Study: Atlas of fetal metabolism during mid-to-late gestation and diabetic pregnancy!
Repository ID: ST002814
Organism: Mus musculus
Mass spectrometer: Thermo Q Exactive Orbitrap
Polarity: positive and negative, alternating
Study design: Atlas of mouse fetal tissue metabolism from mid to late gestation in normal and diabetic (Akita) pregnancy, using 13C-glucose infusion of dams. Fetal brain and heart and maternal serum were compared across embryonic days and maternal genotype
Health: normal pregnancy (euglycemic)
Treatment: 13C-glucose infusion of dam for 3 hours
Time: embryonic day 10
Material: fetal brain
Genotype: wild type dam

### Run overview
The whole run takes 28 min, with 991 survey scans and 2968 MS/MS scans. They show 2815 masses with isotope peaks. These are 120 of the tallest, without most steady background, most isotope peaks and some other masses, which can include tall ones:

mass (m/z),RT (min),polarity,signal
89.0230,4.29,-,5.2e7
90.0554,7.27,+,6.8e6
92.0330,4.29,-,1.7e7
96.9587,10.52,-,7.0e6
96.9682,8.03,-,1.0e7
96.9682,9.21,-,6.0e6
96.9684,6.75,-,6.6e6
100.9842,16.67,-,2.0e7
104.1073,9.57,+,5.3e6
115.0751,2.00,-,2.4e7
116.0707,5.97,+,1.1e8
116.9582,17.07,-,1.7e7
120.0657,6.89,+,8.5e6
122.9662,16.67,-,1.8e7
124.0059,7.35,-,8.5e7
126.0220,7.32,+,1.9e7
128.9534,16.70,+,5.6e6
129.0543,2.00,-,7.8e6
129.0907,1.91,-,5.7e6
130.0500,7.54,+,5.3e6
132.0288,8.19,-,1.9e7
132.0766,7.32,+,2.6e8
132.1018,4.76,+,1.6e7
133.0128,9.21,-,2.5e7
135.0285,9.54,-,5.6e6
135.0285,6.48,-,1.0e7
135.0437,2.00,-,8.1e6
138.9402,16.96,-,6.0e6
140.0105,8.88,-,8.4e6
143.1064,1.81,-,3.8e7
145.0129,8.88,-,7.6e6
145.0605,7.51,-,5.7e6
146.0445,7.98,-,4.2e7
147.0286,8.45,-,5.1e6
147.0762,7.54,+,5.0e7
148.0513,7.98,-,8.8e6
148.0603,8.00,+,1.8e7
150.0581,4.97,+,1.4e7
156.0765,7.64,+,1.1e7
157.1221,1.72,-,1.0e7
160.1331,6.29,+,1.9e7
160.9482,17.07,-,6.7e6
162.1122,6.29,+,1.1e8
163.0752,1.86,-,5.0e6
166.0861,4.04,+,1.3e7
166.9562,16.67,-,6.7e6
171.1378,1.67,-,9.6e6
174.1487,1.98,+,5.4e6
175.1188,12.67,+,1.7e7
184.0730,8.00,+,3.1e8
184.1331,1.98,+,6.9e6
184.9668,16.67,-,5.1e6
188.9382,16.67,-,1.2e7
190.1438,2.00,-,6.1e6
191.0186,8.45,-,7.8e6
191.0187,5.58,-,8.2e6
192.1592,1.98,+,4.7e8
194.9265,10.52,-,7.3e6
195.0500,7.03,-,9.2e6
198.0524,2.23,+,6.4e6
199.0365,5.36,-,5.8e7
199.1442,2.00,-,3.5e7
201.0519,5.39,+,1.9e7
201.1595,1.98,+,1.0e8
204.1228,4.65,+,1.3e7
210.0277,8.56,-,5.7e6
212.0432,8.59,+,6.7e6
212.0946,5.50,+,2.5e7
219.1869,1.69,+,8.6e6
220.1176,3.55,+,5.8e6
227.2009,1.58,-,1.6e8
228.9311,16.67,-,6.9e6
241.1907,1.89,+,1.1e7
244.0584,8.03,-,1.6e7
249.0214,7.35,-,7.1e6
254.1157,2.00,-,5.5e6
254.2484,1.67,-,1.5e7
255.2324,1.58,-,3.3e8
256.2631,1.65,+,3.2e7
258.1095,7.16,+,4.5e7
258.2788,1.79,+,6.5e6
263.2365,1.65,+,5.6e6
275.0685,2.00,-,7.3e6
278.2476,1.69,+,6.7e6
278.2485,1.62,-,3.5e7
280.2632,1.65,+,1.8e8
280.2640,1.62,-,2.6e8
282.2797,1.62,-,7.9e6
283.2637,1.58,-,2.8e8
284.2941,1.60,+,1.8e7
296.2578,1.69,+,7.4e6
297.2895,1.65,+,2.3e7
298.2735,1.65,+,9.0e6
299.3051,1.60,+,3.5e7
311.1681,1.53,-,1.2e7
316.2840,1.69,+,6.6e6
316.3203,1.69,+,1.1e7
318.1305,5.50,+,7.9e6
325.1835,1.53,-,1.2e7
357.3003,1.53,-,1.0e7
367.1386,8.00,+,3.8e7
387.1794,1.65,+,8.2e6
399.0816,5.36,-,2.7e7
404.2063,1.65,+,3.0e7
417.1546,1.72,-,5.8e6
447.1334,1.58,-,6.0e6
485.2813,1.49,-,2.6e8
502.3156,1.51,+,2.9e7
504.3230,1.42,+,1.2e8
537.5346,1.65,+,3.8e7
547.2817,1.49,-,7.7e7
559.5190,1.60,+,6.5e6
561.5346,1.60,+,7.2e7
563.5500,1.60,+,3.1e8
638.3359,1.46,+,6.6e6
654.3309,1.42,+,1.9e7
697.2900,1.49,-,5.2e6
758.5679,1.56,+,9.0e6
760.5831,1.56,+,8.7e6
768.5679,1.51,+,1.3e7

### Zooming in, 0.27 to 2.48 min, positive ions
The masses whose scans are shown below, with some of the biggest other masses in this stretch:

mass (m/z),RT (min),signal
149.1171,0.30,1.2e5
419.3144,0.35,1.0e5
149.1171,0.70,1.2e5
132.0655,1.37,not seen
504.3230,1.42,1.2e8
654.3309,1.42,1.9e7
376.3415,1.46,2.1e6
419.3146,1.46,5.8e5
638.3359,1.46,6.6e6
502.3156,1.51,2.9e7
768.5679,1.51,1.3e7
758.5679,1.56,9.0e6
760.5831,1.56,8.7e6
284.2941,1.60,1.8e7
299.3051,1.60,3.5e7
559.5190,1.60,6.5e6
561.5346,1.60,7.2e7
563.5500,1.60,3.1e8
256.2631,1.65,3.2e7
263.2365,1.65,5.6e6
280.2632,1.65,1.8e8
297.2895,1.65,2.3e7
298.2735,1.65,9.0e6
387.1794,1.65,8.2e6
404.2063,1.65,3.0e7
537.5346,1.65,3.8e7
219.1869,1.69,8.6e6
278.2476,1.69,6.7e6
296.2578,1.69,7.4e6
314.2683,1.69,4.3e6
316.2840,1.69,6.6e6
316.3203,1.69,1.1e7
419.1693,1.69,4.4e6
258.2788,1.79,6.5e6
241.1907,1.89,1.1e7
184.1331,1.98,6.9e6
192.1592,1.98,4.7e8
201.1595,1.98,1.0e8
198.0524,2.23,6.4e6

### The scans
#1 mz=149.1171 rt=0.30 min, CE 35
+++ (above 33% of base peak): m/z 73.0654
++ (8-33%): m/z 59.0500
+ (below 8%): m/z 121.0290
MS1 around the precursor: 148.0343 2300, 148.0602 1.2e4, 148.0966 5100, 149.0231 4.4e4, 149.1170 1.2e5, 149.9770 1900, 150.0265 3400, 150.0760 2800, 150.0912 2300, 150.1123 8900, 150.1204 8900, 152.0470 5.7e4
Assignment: C7H17O3+; most likely C7H16O3 as [M+H]+. No structure assigned.
Possible structures for C7H16O3 [M+H]+ (probability): 1-(1-methoxypropan-2-yloxy)propan-2-ol, COCC(C)OCC(C)O (0.21); 2-(2-methoxypropoxy)propan-1-ol, COC(C)COC(C)CO (0.03); something else (0.76)
Assigned peaks: 73.0654: C4H9O+ loss of C3H8O2; 59.0500: C3H7O+ loss of C4H10O2

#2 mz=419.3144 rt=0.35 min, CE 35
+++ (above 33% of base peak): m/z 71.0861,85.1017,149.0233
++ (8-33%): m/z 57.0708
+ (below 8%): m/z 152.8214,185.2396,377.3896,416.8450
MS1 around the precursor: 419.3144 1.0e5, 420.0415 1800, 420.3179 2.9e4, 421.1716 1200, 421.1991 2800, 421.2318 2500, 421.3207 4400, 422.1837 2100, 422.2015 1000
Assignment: Ion formula C26H43O4+; adduct and structure open.
Assigned peaks: 149.0233: C8H5O3+; 85.1017: C6H13+; 71.0861: C5H11+; 57.0708: C4H9+

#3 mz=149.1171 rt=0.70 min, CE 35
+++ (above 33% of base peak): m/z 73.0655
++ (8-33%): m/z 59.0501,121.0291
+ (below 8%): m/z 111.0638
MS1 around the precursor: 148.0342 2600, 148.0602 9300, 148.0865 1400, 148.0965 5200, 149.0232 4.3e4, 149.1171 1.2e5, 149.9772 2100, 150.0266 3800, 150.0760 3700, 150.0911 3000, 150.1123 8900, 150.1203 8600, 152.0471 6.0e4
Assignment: C7H17O3+; most likely C7H16O3 as [M+H]+. No structure assigned.
Possible structures for C7H16O3 [M+H]+ (probability): 1-(1-methoxypropan-2-yloxy)propan-2-ol, COCC(C)OCC(C)O (0.21); 2-(2-methoxypropoxy)propan-1-ol, COC(C)COC(C)CO (0.03); something else (0.76)
Assigned peaks: 73.0655: C4H9O+ loss of C3H8O2; 59.0501: C3H7O+ loss of C4H10O2

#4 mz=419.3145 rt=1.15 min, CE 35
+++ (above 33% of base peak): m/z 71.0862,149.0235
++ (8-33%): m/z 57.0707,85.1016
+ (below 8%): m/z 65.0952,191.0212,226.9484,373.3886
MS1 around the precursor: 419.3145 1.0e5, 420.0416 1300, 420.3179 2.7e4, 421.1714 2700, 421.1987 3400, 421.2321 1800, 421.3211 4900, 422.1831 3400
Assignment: Ion formula C26H43O4+; adduct and structure open.
Assigned peaks: 149.0235: C8H5O3+; 85.1016: C6H13+; 71.0862: C5H11+; 57.0707: C4H9+

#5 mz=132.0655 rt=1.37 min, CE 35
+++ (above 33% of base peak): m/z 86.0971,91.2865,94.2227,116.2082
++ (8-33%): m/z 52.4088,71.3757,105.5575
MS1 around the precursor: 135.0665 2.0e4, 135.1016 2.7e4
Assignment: Tentative composition C5H10NO3+. A better scan would help confirm this. Some main peaks are unassigned, so the spectrum may be mixed.

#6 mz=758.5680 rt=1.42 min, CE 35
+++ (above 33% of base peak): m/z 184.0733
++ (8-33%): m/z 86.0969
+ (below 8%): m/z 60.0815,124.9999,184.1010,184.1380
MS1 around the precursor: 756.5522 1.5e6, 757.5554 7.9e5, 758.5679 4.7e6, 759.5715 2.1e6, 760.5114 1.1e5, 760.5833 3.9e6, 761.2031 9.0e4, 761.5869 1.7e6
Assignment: PC 34:2, C42H80NO8P, [M+H]+; phosphatidylcholine by its class-specific fragments. Sum composition; the individual chains are not resolved.
Assigned peaks: 184.0733: C5H15NO4P+; 124.9999: C2H6O4P+; 86.0969: C5H12N+

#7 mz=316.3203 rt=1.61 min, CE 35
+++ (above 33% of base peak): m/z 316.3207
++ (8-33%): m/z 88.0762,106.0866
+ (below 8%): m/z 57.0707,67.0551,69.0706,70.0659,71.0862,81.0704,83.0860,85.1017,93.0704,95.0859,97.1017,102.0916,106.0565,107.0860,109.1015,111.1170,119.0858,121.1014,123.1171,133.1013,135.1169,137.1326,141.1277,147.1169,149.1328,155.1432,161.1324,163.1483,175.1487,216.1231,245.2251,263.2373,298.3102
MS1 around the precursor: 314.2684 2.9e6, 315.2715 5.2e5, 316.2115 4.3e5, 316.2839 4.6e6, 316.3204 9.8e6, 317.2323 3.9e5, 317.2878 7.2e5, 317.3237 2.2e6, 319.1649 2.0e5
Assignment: Ion formula C19H42NO2+; adduct and structure open.
Assigned peaks: 316.3207: C19H42NO2+ (precursor); 298.3102: C19H40NO+ loss of H2O; 155.1432: C10H19O+; 141.1277: C9H17O+; 137.1326: C10H17+; 123.1171: C9H15+; 121.1014: C9H13+; 111.1170: C8H15+; 109.1015: C8H13+; 107.0860: C8H11+; 97.1017: C7H13+; 95.0859: C7H11+; 85.1017: C6H13+; 83.0860: C6H11+; 81.0704: C6H9+; 71.0862: C5H11+; 69.0706: C5H9+; 67.0551: C5H7+; 57.0707: C4H9+

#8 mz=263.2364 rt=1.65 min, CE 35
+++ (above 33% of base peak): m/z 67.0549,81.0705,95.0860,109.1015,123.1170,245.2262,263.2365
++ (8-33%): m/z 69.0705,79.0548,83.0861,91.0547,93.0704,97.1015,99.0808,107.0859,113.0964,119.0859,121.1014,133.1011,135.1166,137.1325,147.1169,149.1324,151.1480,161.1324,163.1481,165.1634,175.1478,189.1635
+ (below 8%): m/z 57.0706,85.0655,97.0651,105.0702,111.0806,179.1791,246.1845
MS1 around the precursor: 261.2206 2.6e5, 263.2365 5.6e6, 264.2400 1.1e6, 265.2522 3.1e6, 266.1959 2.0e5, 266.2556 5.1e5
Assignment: Ion formula C18H31O+; adduct and structure open. Likely class: Fatty Acyls.
Assigned peaks: 263.2365: C18H31O+ (precursor); 245.2262: C18H29+ loss of H2O; 189.1635: C14H21+ loss of C4H10O; 179.1791: C13H23+ loss of C5H8O; 175.1478: C13H19+ loss of C5H12O; 165.1634: C12H21+ loss of C6H10O; 163.1481: C12H19+; 161.1324: C12H17+; 151.1480: C11H19+; 149.1324: C11H17+; 147.1169: C11H15+; 137.1325: C10H17+; 135.1166: C10H15+; 133.1011: C10H13+; 123.1170: C9H15+; 121.1014: C9H13+; 119.0859: C9H11+; 113.0964: C7H13O+; 111.0806: C7H11O+; 109.1015: C8H13+; 107.0859: C8H11+; 105.0702: C8H9+; 99.0808: C6H11O+; 97.1015: C7H13+; 97.0651: C6H9O+; 95.0860: C7H11+; 93.0704: C7H9+; 91.0547: C7H7+; 85.0655: C5H9O+; 83.0861: C6H11+; 81.0705: C6H9+; 79.0548: C6H7+; 69.0705: C5H9+; 67.0549: C5H7+; 57.0706: C4H9+

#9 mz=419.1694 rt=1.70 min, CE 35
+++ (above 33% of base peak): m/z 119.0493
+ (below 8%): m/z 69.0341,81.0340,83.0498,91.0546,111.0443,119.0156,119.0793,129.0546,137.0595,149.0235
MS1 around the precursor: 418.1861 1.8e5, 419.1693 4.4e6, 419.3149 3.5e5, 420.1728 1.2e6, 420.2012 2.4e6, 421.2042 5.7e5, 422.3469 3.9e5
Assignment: Ion formula C22H27O8+; adduct and structure open. Likely class: Benzene and substituted derivatives.
Possible structures for C22H26O8 [M+H]+ (probability): Cc1ccc(C(=O)OCC(O)C(O)C(O)C(O)COC(=O)c2ccc(C)cc2)cc1 (in silico) (0.14); something else (0.86)
Assigned peaks: 119.0493: C8H7O+

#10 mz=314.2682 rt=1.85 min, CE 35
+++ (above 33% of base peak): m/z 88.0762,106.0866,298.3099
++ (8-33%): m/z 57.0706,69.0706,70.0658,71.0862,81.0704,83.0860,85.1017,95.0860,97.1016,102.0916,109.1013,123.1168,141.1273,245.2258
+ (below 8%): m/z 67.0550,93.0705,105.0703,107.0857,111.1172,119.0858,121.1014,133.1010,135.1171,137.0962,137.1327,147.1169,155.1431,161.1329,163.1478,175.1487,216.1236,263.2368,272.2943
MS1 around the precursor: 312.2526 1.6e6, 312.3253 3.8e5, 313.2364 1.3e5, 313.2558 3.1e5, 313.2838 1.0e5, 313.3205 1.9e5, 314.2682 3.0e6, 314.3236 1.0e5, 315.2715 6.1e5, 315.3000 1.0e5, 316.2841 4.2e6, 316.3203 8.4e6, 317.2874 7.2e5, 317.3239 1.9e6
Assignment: Ion formula C18H36NO3+; adduct and structure open.
Assigned peaks: 161.1329: C12H17+; 155.1431: C10H19O+; 147.1169: C11H15+; 141.1273: C9H17O+; 135.1171: C10H15+; 133.1010: C10H13+; 123.1168: C9H15+; 121.1014: C9H13+; 119.0858: C9H11+; 111.1172: C8H15+; 109.1013: C8H13+; 107.0857: C8H11+; 97.1016: C7H13+; 95.0860: C7H11+; 85.1017: C6H13+; 83.0860: C6H11+; 81.0704: C6H9+; 71.0862: C5H11+; 69.0706: C5H9+; 67.0550: C5H7+; 57.0706: C4H9+

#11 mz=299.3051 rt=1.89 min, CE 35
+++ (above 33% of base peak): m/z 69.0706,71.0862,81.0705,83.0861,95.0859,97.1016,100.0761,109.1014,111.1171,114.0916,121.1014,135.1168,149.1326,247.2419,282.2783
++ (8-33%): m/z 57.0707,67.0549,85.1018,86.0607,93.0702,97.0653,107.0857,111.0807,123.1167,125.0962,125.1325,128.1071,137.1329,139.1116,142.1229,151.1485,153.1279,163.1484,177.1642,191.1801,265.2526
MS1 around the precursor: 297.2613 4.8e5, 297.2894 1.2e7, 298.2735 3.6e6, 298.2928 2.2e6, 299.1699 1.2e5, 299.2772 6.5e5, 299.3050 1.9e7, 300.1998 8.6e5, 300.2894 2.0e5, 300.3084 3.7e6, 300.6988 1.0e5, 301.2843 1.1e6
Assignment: Tentative composition C18H39N2O+.
Possible structures for C18H38N2O [M+H]+ (probability): 12-aminooctadecanamide, CCCCCCC(N)CCCCCCCCCCC(N)=O (0.15); something else (0.85)
Assigned peaks: 282.2783: C18H36NO+ loss of NH3; 163.1484: C12H19+; 153.1279: C10H17O+; 151.1485: C11H19+; 149.1326: C11H17+; 142.1229: C8H16NO+; 139.1116: C9H15O+; 137.1329: C10H17+; 135.1168: C10H15+; 128.1071: C7H14NO+; 125.1325: C9H17+; 125.0962: C8H13O+; 123.1167: C9H15+; 121.1014: C9H13+; 114.0916: C6H12NO+; 111.1171: C8H15+; 111.0807: C7H11O+; 109.1014: C8H13+; 107.0857: C8H11+; 100.0761: C5H10NO+; 97.1016: C7H13+; 97.0653: C6H9O+; 95.0859: C7H11+; 93.0702: C7H9+; 86.0607: C4H8NO+; 85.1018: C6H13+; 83.0861: C6H11+; 81.0705: C6H9+; 71.0862: C5H11+; 69.0706: C5H9+; 67.0549: C5H7+; 57.0707: C4H9+

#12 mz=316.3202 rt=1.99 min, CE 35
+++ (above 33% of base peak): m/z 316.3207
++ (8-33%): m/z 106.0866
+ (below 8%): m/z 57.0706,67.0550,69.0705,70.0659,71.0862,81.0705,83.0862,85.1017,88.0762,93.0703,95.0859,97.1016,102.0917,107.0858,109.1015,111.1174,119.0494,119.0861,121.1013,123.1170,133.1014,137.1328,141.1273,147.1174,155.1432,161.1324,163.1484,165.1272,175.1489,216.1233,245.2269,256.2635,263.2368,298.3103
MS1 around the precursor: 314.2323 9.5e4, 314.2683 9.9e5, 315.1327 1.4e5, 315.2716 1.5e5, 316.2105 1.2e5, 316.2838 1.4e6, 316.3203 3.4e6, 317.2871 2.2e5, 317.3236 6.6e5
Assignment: Ion formula C19H42NO2+; adduct and structure open.
Assigned peaks: 316.3207: C19H42NO2+ (precursor); 298.3103: C19H40NO+ loss of H2O; 256.2635: C16H34NO+ loss of C3H8O; 155.1432: C10H19O+; 141.1273: C9H17O+; 137.1328: C10H17+; 123.1170: C9H15+; 121.1013: C9H13+; 111.1174: C8H15+; 109.1015: C8H13+; 107.0858: C8H11+; 97.1016: C7H13+; 95.0859: C7H11+; 93.0703: C7H9+; 85.1017: C6H13+; 83.0862: C6H11+; 81.0705: C6H9+; 71.0862: C5H11+; 69.0705: C5H9+; 67.0550: C5H7+; 57.0706: C4H9+

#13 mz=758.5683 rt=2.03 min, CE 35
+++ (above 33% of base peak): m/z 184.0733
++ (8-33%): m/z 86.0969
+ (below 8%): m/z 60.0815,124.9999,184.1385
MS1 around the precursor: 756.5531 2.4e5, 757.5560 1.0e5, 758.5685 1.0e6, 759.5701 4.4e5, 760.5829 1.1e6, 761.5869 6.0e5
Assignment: [M+H]+ of PC 34:2, C42H80NO8P (rule-based lipid annotation).
Assigned peaks: 184.0733: C5H15NO4P+; 124.9999: C2H6O4P+; 86.0969: C5H12N+

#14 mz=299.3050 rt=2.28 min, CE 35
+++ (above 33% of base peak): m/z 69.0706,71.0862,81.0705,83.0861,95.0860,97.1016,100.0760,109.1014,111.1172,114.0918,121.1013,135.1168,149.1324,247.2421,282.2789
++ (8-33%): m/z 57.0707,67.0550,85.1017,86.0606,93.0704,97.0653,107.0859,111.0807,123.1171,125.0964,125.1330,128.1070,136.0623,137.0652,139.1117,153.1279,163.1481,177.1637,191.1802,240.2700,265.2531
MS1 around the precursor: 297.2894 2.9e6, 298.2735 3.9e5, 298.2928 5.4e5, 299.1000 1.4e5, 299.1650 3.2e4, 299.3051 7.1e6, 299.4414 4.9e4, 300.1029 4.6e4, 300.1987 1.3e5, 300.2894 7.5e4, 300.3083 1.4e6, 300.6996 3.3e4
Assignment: Tentative composition C18H39N2O+.
Possible structures for C18H38N2O [M+H]+ (probability): 12-aminooctadecanamide, CCCCCCC(N)CCCCCCCCCCC(N)=O (0.15); something else (0.85)
Assigned peaks: 282.2789: C18H36NO+ loss of NH3; 240.2700: C16H34N+ loss of C2H5NO; 163.1481: C12H19+; 153.1279: C10H17O+; 149.1324: C11H17+; 139.1117: C9H15O+; 135.1168: C10H15+; 128.1070: C7H14NO+; 125.1330: C9H17+; 125.0964: C8H13O+; 123.1171: C9H15+; 121.1013: C9H13+; 114.0918: C6H12NO+; 111.1172: C8H15+; 111.0807: C7H11O+; 109.1014: C8H13+; 107.0859: C8H11+; 100.0760: C5H10NO+; 97.1016: C7H13+; 97.0653: C6H9O+; 95.0860: C7H11+; 93.0704: C7H9+; 86.0606: C4H8NO+; 85.1017: C6H13+; 83.0861: C6H11+; 81.0705: C6H9+; 71.0862: C5H11+; 69.0706: C5H9+; 67.0550: C5H7+; 57.0707: C4H9+

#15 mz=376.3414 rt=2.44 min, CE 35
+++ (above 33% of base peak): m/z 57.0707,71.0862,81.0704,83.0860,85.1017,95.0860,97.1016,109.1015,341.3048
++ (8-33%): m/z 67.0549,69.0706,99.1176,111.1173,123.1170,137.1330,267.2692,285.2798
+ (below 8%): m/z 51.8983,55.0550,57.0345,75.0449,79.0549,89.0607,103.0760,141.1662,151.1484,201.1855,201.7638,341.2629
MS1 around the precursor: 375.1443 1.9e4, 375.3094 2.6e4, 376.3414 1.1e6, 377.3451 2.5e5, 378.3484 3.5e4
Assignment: [M+NH4]+ of MG 18:0, C21H42O4; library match, given at the level the spectrum supports.
Assigned peaks: 341.3048: C21H41O3+ loss of H2O + NH3; 285.2798: C18H37O2+ loss of C3H9NO2; 267.2692: C18H35O+; 151.1484: C11H19+; 137.1330: C10H17+; 123.1170: C9H15+; 111.1173: C8H15+; 109.1015: C8H13+; 103.0760: C5H11O2+; 99.1176: C7H15+; 97.1016: C7H13+; 95.0860: C7H11+; 85.1017: C6H13+; 83.0860: C6H11+; 81.0704: C6H9+; 79.0549: C6H7+; 75.0449: C3H7O2+; 71.0862: C5H11+

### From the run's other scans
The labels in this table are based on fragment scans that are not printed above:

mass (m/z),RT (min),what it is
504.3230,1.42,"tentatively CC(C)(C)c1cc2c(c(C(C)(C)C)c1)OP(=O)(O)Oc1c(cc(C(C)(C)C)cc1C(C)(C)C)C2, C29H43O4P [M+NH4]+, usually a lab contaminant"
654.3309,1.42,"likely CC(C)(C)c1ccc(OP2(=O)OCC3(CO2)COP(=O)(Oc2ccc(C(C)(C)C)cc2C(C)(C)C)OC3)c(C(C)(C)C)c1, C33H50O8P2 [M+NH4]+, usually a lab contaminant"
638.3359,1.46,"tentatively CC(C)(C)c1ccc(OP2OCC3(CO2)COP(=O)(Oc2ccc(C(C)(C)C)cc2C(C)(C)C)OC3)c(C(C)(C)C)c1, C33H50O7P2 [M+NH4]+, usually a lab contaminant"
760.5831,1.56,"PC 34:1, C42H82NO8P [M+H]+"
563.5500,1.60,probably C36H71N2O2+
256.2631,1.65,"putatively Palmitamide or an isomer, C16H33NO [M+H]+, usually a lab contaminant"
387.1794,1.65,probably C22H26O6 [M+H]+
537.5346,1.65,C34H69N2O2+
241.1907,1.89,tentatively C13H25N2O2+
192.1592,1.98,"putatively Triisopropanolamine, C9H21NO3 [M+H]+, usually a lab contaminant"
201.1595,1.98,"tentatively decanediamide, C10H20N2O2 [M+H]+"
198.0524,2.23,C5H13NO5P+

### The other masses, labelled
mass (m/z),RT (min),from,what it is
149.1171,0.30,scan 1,probably C7H16O3 [M+H]+
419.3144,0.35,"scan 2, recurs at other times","C26H43O4+ (perhaps background, or a peak's tail)"
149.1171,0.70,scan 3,probably C7H16O3 [M+H]+
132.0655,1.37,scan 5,"tentatively C5H10NO3+ (the spectrum may be mixed) (not in the survey scan, so doubtful)"
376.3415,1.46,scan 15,"putatively MG 18:0, C21H42O4 [M+NH4]+"
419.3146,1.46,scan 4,C26H43O4+
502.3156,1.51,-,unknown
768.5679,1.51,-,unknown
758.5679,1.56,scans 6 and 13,"PC 34:2, C42H80NO8P [M+H]+"
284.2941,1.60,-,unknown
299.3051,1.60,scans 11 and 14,tentatively C18H39N2O+
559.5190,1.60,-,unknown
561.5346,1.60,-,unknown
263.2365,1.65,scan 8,C18H31O+
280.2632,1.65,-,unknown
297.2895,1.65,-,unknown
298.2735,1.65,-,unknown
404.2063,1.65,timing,probably [M+NH4]+ of the molecule that gives 387.1794 (C22H26O6)
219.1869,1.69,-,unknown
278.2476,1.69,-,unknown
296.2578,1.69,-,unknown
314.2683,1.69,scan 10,C18H36NO3+
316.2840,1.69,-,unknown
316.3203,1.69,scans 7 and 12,C19H42NO2+
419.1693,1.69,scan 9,C22H27O8+
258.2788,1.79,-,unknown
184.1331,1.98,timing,probably [M+H-NH3]+ of the molecule that gives 201.1595 (tentatively decanediamide)

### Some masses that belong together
- At 1.65 min, 2 masses probably come from one molecule, C22H26O6: 387.1794 [M+H]+ and 404.2063 [M+NH4]+.
- At 1.98 min, 2 masses probably come from one molecule, tentatively decanediamide (C10H20N2O2): 201.1595 [M+H]+ and 184.1331 [M+H-NH3]+.